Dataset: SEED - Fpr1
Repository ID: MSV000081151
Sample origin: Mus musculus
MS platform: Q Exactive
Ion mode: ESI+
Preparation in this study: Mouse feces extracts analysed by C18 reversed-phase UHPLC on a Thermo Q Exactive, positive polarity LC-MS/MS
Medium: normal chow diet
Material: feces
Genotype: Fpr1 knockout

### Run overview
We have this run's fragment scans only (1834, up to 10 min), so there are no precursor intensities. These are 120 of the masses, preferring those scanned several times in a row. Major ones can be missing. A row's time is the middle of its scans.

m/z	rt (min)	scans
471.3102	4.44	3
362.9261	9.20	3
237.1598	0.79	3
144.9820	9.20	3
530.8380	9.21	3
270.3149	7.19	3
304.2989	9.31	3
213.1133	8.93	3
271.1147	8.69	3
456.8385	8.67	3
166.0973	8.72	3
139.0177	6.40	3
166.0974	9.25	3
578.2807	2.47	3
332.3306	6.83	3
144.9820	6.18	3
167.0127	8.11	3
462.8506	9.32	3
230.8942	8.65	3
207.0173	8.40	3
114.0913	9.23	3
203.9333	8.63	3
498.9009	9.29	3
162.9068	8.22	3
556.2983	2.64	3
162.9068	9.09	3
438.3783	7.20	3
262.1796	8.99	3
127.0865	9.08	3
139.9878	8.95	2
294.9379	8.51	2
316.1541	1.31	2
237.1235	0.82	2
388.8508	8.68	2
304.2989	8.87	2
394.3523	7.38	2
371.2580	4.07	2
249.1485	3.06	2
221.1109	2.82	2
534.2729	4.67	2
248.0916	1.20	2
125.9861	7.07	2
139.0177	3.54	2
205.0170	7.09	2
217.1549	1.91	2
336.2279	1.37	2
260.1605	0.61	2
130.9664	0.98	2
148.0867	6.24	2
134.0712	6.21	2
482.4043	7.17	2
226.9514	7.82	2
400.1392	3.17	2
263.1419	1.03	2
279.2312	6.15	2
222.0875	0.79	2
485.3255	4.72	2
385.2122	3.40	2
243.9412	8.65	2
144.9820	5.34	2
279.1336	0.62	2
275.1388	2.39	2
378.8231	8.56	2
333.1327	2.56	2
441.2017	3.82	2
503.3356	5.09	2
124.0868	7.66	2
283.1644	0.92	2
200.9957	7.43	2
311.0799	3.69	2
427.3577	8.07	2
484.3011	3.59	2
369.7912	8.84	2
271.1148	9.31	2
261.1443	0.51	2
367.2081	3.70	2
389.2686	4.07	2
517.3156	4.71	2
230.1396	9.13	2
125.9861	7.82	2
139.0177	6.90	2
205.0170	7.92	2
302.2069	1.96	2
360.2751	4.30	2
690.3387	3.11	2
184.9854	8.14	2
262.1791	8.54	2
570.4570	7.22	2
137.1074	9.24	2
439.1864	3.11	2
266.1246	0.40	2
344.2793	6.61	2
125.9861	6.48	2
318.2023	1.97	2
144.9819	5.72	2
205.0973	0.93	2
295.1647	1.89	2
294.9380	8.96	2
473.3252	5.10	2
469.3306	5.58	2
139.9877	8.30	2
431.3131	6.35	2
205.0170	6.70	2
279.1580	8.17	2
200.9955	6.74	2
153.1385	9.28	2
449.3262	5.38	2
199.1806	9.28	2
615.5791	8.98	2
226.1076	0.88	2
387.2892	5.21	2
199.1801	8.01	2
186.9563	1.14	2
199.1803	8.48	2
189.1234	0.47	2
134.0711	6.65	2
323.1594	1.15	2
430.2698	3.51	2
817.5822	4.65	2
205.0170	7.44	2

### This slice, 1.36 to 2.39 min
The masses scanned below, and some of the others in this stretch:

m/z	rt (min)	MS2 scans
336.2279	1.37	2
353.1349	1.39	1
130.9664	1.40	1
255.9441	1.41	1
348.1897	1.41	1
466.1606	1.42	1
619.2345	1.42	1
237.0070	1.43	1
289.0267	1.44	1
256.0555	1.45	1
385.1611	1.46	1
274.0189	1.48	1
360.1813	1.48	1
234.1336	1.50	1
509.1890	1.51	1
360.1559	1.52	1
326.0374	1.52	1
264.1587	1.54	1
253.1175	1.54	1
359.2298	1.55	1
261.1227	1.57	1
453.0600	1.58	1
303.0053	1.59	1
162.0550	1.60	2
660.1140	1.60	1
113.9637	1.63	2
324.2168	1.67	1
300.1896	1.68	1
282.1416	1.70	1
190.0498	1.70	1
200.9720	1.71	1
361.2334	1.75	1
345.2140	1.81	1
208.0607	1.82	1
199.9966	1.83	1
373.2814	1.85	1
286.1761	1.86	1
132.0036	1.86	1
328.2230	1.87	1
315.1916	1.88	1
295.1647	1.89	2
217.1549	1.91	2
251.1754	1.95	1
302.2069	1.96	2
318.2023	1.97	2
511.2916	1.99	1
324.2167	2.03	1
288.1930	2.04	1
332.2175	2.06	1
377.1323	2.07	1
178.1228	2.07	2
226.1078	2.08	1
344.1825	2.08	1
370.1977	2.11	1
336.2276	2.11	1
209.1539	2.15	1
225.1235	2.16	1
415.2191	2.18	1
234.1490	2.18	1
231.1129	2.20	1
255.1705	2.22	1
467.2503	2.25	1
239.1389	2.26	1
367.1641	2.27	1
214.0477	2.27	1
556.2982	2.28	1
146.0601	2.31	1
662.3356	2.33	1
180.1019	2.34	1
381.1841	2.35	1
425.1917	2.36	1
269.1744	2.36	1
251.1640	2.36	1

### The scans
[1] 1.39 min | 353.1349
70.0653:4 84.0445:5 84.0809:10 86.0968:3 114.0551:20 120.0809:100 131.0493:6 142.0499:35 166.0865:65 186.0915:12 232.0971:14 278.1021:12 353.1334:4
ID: Likely formula C16H20N2O7 ([M+H]+, ion C16H21N2O7+). Estimated probability 0.98.
Peaks: 84.0445 C4H6NO+; 84.0809 C5H10N+; 114.0551 C5H8NO2+; 120.0809 C8H10N+; 131.0493 C9H7O+; 142.0499 C6H8NO3+; 166.0865 C9H12NO2+; 186.0915 C12H12NO+; 232.0971 C13H14NO3+; 278.1021 C14H16NO5+; 353.1334 C16H21N2O7+ (precursor)
Candidates for C16H20N2O7 [M+H]+, with the chance of each: O=C(O)CNC(CCC(=O)NC(Cc1ccccc1)C(=O)O)C(=O)O (in silico), p=13%; O=C(O)CNC(=O)CCC(NC(Cc1ccccc1)C(=O)O)C(=O)O (in silico), p=5%; other, p=82%

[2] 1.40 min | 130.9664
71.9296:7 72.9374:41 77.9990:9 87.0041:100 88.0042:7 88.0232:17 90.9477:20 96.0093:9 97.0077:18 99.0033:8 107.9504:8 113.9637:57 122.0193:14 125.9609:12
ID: Likely iron adduct ion: FeC2H5NO2+. Estimated probability 0.97.

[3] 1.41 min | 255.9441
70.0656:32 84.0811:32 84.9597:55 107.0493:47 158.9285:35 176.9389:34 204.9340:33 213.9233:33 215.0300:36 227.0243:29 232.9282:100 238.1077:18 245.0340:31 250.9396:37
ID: Reads as inorganic or metal-containing ion. This scan alone may not settle the call. Estimated probability 0.78.

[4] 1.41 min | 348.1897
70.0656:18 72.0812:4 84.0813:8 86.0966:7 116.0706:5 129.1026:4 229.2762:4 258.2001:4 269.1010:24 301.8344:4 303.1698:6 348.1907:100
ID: Best ion formula, uncertain: C18H26N3O4+. This scan alone may not settle the call. Estimated probability 0.61.
Peaks: 70.0656 C4H8N+; 72.0812 C4H10N+; 84.0813 C5H10N+; 86.0966 C5H12N+; 116.0706 C5H10NO2+; 129.1026 C6H13N2O+; 303.1698 C17H23N2O3+; 348.1907 C18H26N3O4+ (precursor)

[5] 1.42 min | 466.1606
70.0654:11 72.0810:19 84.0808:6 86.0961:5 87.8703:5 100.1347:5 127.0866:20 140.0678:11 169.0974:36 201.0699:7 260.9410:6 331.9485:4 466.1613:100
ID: Low-mass fragments fit 169.0974 C8H13N2O2+, 127.0866 C6H11N2O+, 86.0961 C5H12N+, 84.0808 C5H10N+, 72.0810 C4H10N+, 70.0654 C4H8N+. Often a marker: 84.0808 (lysine or pipecolate immonium), 70.0654 (proline immonium); isomers are possible. Formula candidates: C24H24N3O7+, score 0.42.

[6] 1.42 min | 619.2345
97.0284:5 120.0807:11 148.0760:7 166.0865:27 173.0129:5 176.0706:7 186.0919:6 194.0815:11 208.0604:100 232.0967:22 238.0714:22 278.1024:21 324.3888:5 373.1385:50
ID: Low-mass fragments fit 120.0807 C8H10N+, 97.0284 C5H5O2+. Formula candidates: C26H39N2O15+, score 0.40.

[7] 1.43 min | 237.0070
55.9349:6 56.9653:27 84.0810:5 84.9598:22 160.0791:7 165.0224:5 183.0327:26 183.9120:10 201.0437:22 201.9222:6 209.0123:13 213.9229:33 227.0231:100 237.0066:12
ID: Likely calcium adduct ion: CaC9H9O5+. Estimated probability 0.50.

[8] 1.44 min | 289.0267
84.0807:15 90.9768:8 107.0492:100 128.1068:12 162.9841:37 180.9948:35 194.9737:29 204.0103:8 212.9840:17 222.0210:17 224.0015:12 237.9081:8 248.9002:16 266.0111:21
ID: Reads as inorganic or metal-containing ion. Estimated probability 0.80.

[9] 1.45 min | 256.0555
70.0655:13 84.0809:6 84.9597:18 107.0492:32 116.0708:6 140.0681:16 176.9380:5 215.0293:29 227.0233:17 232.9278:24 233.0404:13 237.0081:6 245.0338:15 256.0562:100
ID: Low-mass fragments fit 70.0655 C4H8N+. Often a marker: 70.0655 (proline immonium); isomers are possible.

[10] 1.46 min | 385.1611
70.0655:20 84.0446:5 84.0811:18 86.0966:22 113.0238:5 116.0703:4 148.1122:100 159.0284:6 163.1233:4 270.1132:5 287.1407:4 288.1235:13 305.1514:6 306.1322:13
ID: Low-mass fragments fit 148.1122 C10H14N+, 86.0966 C5H12N+, 84.0811 C5H10N+, 70.0655 C4H8N+. Often a marker: 86.0966 (leucine or isoleucine immonium), 84.0811 (lysine or pipecolate immonium), 70.0655 (proline immonium); isomers are possible. Formula candidates: C17H25N2O8+, score 0.15.

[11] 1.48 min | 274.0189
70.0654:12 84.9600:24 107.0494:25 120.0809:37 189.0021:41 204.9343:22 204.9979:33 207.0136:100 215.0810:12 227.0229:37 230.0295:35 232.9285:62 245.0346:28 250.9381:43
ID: Mass differences fit CO2 to 230.0295. Low-mass fragments fit 70.0654 C4H8N+.

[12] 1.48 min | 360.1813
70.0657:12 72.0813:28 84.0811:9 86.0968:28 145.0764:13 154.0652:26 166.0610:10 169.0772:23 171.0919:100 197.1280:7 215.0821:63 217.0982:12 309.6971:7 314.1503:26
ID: Low-mass fragments fit 171.0919 C11H11N2+, 145.0764 C9H9N2+, 86.0968 C5H12N+, 84.0811 C5H10N+, 72.0813 C4H10N+, 70.0657 C4H8N+. Often a marker: 86.0968 (leucine or isoleucine immonium); isomers are possible.

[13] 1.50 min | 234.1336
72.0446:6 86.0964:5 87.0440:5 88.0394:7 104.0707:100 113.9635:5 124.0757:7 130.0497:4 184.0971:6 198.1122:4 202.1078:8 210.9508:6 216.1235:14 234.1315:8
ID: Tentatively Methyl pantothenate, COC(=O)CCNC(=O)C(O)C(C)(C)CO (C10H19NO5, [M+H]+). Estimated probability 0.64.
Peaks: 72.0446 C3H6NO+; 86.0964 C5H12N+; 87.0440 C4H7O2+; 88.0394 C3H6NO2+; 104.0707 C4H10NO2+; 124.0757 C7H10NO+; 130.0497 C5H8NO3+; 184.0971 C9H14NO3+; 202.1078 C9H16NO4+; 216.1235 C10H18NO4+; 234.1315 C10H20NO5+ (precursor)
Candidates for C10H19NO5 [M+H]+, with the chance of each: Methyl pantothenate, COC(=O)CCNC(=O)C(O)C(C)(C)CO, p=64%; other, p=36%

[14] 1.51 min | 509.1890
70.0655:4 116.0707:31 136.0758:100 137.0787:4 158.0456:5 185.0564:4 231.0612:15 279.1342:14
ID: Likely formula C22H28N4O10 ([M+H]+, ion C22H29N4O10+). Estimated probability 0.97.
Peaks: 70.0655 C4H8N+; 116.0707 C5H10NO2+; 136.0758 C8H10NO+; 158.0456 C6H8NO4+; 185.0564 C7H9N2O4+; 231.0612 C8H11N2O6+; 279.1342 C14H19N2O4+
Candidates for C22H28N4O10 [M+H]+, with the chance of each: NC(CC(=O)O)C(=O)NC(CC(=O)O)C(=O)NC(Cc1ccc(O)cc1)C(=O)N1CCCC1C(=O)O (in silico), p=22%; other, p=78%

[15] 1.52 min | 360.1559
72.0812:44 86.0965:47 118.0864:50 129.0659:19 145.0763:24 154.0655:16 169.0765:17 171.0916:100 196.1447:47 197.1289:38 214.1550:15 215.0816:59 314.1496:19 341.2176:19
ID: Likely formula C18H21N3O5 ([M+H]+, ion C18H22N3O5+). Estimated probability 0.88.
Peaks: 72.0812 C4H10N+; 86.0965 C5H12N+; 118.0864 C5H12NO2+; 129.0659 C5H9N2O2+; 145.0763 C9H9N2+; 154.0655 C11H8N+; 169.0765 C11H9N2+; 171.0916 C11H11N2+; 196.1447 C10H18N3O+; 197.1289 C10H17N2O2+; 215.0816 C12H11N2O2+; 314.1496 C17H20N3O3+
Candidates for C18H21N3O5 [M+H]+, with the chance of each: CC(C)C(NC(=O)C1Cc2c([nH]c3ccccc23)C(C(=O)O)N1)C(=O)O (in silico), p=10%; other, p=90%

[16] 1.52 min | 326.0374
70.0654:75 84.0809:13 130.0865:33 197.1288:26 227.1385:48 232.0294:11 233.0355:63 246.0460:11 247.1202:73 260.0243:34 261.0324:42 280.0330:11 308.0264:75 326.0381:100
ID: Likely Urothion, CSc1c(C(O)CO)sc2nc3nc(N)[nH]c(=O)c3nc12 (C11H11N5O3S2, [M+H]+). Estimated probability 0.71.
Peaks: 70.0654 C4H8N+; 232.0294 C9H6N5OS+; 233.0355 C9H7N5OS+•; 260.0243 C10H6N5O2S+; 261.0324 C10H7N5O2S+•; 280.0330 C10H10N5OS2+; 308.0264 C11H10N5O2S2+; 326.0381 C11H12N5O3S2+ (precursor)
Candidates for C11H11N5O3S2 [M+H]+, with the chance of each: Urothion, CSc1c(C(O)CO)sc2nc3nc(N)[nH]c(=O)c3nc12, p=71%; other, p=29%

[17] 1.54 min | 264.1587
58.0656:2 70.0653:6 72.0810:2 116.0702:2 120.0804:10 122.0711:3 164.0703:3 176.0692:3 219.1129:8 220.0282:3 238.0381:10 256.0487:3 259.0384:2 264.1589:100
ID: The ion is C15H22NO3+. This scan alone may not settle the call.

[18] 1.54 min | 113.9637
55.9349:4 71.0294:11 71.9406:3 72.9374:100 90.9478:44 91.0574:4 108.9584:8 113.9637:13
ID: Likely iron adduct ion: FeC2H4NO+. Estimated probability 0.97.

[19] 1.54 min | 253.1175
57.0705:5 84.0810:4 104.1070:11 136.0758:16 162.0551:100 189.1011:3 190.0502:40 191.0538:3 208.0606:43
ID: Likely formula C12H13NO4 ([M+NH4]+, ion C12H17N2O4+). Estimated probability 0.84.
Peaks: 57.0705 C4H9+; 136.0758 C8H10NO+; 162.0551 C9H8NO2+; 190.0502 C10H8NO3+; 208.0606 C10H10NO4+

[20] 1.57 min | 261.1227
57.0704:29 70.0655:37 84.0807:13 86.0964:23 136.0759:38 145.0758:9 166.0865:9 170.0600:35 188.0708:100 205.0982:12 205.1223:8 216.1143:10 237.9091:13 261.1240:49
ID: The ion is C14H17N2O3+. Estimated probability 1.00.
Peaks: 57.0704 C4H9+; 70.0655 C4H8N+; 84.0807 C5H10N+; 86.0964 C5H12N+; 136.0759 C8H10NO+; 145.0758 C9H9N2+; 166.0865 C9H12NO2+; 170.0600 C11H8NO+; 188.0708 C11H10NO2+; 205.0982 C11H13N2O2+; 205.1223 C13H17O2+; 261.1240 C14H17N2O3+ (precursor)

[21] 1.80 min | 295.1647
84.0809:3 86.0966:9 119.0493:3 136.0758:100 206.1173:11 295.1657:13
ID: Formula C15H22N2O4, ion [M+H]+. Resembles H-Tyr-Ile-OH (CCC(C)C(NC(=O)C(N)Cc1ccc(O)cc1)C(=O)O) but not peak for peak; possibly an isomer. The spectrum does not separate it from H-Tyr-Leu-OH (CC(C)CC(NC(=O)C(N)Cc1ccc(O)cc1)C(=O)O).
Peaks: 86.0966 C5H12N+; 119.0493 C8H7O+; 136.0758 C8H10NO+; 295.1657 C15H23N2O4+ (precursor)

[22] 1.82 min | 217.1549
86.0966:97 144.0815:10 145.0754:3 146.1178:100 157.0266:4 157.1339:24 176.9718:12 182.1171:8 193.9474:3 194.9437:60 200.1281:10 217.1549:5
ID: Likely formula C10H20N2O3 ([M+H]+, ion C10H21N2O3+). Estimated probability 0.95.
Peaks: 86.0966 C5H12N+; 146.1178 C7H16NO2+; 157.1339 C8H17N2O+; 182.1171 C10H16NO2+; 200.1281 C10H18NO3+; 217.1549 C10H21N2O3+ (precursor)

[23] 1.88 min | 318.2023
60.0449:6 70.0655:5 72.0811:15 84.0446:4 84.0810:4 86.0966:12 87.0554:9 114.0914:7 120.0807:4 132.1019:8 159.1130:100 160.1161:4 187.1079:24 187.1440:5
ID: Likely formula C14H27N3O5 ([M+H]+, ion C14H28N3O5+). Estimated probability 0.99.
Peaks: 60.0449 C2H6NO+; 70.0655 C4H8N+; 72.0811 C4H10N+; 86.0966 C5H12N+; 87.0554 C3H7N2O+; 114.0914 C6H12NO+; 120.0807 C8H10N+; 132.1019 C6H14NO2+; 159.1130 C7H15N2O2+; 187.1079 C8H15N2O3+; 187.1440 C9H19N2O2+
Candidates for C14H27N3O5 [M+H]+, with the chance of each: Ser-Val-Leu, CC(C)CC(NC(=O)C(NC(=O)C(N)CO)C(C)C)C(=O)O, p=15%; Ser-Val-Ile, CCC(C)C(NC(=O)C(NC(=O)C(N)CO)C(C)C)C(=O)O, p=12%; other, p=73%

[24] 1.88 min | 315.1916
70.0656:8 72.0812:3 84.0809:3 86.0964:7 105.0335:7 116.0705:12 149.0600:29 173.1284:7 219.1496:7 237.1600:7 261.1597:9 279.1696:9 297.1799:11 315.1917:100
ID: Best ion formula, uncertain: C15H27N2O5+. Estimated probability 0.62.
Peaks: 70.0656 C4H8N+; 72.0812 C4H10N+; 84.0809 C5H10N+; 86.0964 C5H12N+; 105.0335 C7H5O+; 116.0705 C5H10NO2+; 149.0600 C9H9O2+; 173.1284 C8H17N2O2+; 219.1496 C13H19N2O+; 237.1600 C13H21N2O2+; 261.1597 C15H21N2O2+; 279.1696 C15H23N2O3+; 297.1799 C15H25N2O4+; 315.1917 C15H27N2O5+ (precursor)

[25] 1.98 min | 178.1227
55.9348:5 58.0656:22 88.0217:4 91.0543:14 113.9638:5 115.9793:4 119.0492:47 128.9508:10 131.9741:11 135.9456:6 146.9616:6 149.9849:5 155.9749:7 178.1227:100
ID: The ion is C11H16NO+. Estimated probability 0.99.
Peaks: 58.0656 C3H8N+; 91.0543 C7H7+; 119.0492 C8H7O+; 178.1227 C11H16NO+ (precursor)

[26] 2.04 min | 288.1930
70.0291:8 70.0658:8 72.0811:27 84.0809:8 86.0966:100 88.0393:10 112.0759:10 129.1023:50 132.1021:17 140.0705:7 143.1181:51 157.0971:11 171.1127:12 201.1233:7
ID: Likely formula C13H25N3O4 ([M+H]+, ion C13H26N3O4+). Estimated probability 0.95.
Peaks: 70.0291 C3H4NO+; 70.0658 C4H8N+; 72.0811 C4H10N+; 84.0809 C5H10N+; 86.0966 C5H12N+; 88.0393 C3H6NO2+; 112.0759 C6H10NO+; 129.1023 C6H13N2O+; 132.1021 C6H14NO2+; 140.0705 C7H10NO2+; 143.1181 C7H15N2O+; 157.0971 C7H13N2O2+; 171.1127 C8H15N2O2+; 201.1233 C9H17N2O3+
Candidates for C13H25N3O4 [M+H]+, with the chance of each: Gly-Ile-Val, CCC(C)C(NC(=O)CN)C(=O)NC(C(=O)O)C(C)C, p=23%; Gly-Leu-Val, CC(C)CC(NC(=O)CN)C(=O)NC(C(=O)O)C(C)C, p=7%; other, p=70%

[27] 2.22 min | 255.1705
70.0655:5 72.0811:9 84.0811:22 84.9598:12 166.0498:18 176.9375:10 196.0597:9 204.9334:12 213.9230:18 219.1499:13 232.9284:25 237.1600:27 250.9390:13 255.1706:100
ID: Best ion formula, uncertain: C13H23N2O3+.

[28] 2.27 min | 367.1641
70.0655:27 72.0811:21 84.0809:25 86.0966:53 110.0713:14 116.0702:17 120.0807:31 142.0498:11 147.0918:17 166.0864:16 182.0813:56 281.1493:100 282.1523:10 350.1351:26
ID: Formula candidates: C21H23N2O4+, score 0.79. If right, neutral C21H22N2O4, [M+H]+. Under C21H23N2O4+: peaks explained: 182.0813 C9H12NO3+, 166.0864 C9H12NO2+, 147.0918 C9H11N2+, 142.0498 C6H8NO3+, 120.0807 C8H10N+, 116.0702 C5H10NO2+, 86.0966 C5H12N+, 84.0809 C5H10N+, 72.0811 C4H10N+, 70.0655 C4H8N+.

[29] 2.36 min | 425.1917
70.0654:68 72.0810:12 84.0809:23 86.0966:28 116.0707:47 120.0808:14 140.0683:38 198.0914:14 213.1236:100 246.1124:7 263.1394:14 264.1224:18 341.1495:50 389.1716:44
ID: Likely formula C20H28N2O8 ([M+H]+, ion C20H29N2O8+). Estimated probability 0.86.
Peaks: 70.0654 C4H8N+; 72.0810 C4H10N+; 84.0809 C5H10N+; 86.0966 C5H12N+; 116.0707 C5H10NO2+; 120.0808 C8H10N+; 198.0914 C13H12NO+; 213.1236 C10H17N2O3+; 246.1124 C14H16NO3+; 263.1394 C14H19N2O3+; 264.1224 C14H18NO4+; 341.1495 C19H21N2O4+; 389.1716 C20H25N2O6+
Candidates for C20H28N2O8 [M+H]+, with the chance of each: O=C(CNC(Cc1ccccc1)C(=O)N1CCCC1C(=O)O)C(O)C(O)C(O)CO (in silico), p=12%; O=C(O)C1CCCN1C(=O)C(Cc1ccccc1)NCC1(O)OC(CO)C(O)C1O (in silico), p=4%; other, p=84%

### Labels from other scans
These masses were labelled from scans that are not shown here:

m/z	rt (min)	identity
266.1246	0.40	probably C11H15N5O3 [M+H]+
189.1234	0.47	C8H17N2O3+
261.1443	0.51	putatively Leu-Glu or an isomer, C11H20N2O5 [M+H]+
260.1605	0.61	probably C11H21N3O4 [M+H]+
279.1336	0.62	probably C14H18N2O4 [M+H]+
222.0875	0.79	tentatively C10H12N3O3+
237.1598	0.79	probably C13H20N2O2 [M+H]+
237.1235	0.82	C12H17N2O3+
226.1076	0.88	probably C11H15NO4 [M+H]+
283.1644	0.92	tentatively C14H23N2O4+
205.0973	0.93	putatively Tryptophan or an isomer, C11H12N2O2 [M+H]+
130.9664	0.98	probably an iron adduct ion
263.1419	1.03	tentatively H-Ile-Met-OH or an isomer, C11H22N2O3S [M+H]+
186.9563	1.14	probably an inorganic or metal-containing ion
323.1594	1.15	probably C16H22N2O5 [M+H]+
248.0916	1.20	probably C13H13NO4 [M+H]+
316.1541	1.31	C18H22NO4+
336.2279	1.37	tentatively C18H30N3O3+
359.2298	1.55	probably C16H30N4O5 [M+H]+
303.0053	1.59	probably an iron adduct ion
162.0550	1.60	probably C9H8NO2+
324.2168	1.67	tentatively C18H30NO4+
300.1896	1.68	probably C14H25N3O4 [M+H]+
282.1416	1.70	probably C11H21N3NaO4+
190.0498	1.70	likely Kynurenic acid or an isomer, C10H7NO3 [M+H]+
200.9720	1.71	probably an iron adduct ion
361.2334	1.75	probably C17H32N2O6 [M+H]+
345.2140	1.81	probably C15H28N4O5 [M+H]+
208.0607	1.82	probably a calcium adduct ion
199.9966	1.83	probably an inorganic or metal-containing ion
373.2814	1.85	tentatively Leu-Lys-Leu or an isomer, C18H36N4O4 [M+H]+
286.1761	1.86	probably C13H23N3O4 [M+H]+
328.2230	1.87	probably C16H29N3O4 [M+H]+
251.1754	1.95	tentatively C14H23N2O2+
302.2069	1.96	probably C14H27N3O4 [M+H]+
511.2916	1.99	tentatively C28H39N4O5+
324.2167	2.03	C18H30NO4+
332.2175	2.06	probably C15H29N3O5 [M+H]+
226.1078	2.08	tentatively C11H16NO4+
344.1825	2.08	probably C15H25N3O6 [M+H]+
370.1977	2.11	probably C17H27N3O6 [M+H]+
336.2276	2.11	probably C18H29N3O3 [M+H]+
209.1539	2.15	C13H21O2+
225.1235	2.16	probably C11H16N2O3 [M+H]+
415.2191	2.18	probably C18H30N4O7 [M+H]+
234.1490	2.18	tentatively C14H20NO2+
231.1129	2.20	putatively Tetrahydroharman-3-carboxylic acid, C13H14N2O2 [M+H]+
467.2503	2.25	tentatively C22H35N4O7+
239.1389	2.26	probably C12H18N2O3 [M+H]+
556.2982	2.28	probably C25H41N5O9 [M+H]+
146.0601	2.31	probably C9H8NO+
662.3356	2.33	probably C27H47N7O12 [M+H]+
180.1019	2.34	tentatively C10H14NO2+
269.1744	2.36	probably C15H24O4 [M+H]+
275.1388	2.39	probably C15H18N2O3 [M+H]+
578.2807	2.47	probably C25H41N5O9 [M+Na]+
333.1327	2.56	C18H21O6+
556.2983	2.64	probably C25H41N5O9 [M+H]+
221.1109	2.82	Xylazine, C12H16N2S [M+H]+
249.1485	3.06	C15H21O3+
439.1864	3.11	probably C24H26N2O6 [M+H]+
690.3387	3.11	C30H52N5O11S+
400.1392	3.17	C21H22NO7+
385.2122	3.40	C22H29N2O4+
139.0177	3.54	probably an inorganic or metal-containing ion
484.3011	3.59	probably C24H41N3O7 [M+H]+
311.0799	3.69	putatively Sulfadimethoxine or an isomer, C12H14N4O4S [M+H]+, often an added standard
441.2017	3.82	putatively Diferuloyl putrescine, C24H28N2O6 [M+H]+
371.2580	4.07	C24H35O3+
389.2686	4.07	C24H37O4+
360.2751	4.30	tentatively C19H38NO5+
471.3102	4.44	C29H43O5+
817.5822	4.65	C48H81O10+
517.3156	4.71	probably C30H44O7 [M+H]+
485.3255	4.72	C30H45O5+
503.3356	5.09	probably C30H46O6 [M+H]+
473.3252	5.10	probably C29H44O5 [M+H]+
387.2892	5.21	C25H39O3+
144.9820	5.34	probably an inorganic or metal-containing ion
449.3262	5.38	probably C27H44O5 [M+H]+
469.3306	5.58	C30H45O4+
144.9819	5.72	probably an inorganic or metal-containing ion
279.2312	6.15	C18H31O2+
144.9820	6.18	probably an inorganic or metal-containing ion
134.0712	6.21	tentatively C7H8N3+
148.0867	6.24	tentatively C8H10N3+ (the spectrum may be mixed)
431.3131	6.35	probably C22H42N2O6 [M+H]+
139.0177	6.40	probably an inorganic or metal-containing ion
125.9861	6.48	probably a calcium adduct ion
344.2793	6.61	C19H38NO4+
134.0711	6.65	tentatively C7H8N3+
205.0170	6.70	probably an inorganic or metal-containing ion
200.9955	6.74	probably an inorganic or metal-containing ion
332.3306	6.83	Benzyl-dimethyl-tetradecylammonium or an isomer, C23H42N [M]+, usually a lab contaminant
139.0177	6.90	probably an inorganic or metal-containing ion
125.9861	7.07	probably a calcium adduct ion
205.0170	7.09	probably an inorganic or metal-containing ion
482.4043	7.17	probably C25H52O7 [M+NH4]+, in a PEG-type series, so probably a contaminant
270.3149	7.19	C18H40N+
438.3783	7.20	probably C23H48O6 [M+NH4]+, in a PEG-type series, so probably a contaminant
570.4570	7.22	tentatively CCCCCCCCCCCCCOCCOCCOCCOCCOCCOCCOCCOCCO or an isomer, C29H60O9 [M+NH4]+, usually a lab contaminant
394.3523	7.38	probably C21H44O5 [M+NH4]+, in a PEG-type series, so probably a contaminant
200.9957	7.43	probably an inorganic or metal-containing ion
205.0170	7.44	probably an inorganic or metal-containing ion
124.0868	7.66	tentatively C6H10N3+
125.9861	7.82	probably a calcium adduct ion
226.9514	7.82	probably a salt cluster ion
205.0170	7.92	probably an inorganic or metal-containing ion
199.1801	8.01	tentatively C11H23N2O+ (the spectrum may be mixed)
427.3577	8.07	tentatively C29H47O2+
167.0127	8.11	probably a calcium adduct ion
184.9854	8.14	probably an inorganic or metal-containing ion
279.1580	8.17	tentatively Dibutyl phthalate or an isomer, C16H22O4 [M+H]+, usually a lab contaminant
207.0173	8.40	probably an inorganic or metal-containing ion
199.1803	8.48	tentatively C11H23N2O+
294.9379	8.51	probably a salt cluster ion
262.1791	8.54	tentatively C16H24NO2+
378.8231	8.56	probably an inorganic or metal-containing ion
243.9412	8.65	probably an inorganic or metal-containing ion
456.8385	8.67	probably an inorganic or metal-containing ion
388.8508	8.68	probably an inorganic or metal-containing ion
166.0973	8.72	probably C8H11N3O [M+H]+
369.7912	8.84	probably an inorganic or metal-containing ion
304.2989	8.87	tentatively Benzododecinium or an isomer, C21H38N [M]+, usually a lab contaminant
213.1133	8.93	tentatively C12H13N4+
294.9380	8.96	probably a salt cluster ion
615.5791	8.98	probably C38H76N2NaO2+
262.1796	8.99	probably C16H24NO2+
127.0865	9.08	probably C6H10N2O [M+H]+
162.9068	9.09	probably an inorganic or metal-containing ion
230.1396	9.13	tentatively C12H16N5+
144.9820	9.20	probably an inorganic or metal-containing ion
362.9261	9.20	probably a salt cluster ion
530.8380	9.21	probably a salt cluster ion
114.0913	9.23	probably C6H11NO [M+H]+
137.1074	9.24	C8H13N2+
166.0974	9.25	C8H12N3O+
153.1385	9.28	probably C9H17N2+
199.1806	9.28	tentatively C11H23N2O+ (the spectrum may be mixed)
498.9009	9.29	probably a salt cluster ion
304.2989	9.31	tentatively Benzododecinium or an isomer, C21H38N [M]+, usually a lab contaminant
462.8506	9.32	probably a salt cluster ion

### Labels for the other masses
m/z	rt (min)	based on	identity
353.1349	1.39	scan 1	probably C16H20N2O7 [M+H]+
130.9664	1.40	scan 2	probably an iron adduct ion
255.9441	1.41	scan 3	probably an inorganic or metal-containing ion
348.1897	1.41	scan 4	tentatively C18H26N3O4+
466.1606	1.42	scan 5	unknown
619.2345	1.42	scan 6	unknown
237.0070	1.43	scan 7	probably a calcium adduct ion
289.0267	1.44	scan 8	probably an inorganic or metal-containing ion
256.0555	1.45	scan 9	unknown
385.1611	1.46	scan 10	unknown
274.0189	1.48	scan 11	unknown
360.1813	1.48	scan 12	unknown
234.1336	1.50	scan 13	tentatively Methyl pantothenate, C10H19NO5 [M+H]+
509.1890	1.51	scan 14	probably C22H28N4O10 [M+H]+
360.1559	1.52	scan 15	probably C18H21N3O5 [M+H]+
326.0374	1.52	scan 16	likely Urothion, C11H11N5O3S2 [M+H]+
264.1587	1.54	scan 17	probably C15H22NO3+
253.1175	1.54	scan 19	probably C12H13NO4 [M+NH4]+
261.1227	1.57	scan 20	C14H17N2O3+
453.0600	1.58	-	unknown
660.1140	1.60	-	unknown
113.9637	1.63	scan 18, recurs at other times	probably an iron adduct ion (perhaps background, or a peak's tail)
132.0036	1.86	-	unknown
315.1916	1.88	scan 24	tentatively C15H27N2O5+
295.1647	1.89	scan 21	tentatively H-Tyr-Ile-OH or an isomer, C15H22N2O4 [M+H]+
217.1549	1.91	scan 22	probably C10H20N2O3 [M+H]+
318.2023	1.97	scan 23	probably C14H27N3O5 [M+H]+
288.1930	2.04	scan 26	probably C13H25N3O4 [M+H]+
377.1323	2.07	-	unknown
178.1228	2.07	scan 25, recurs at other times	C11H16NO+ (perhaps background, or a peak's tail)
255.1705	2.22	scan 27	tentatively C13H23N2O3+
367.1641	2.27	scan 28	unknown
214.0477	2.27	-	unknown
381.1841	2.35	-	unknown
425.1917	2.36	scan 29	probably C20H28N2O8 [M+H]+
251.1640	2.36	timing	probably [M+H-H2O]+ of the molecule that gives 269.1744 (C15H24O4)
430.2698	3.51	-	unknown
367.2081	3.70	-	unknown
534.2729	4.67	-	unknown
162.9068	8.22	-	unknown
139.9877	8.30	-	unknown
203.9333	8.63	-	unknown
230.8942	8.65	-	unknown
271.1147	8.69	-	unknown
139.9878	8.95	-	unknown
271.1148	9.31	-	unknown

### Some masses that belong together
- At 2.36 min, 2 masses probably come from one molecule, C15H24O4: 269.1744 [M+H]+ and 251.1640 [M+H-H2O]+.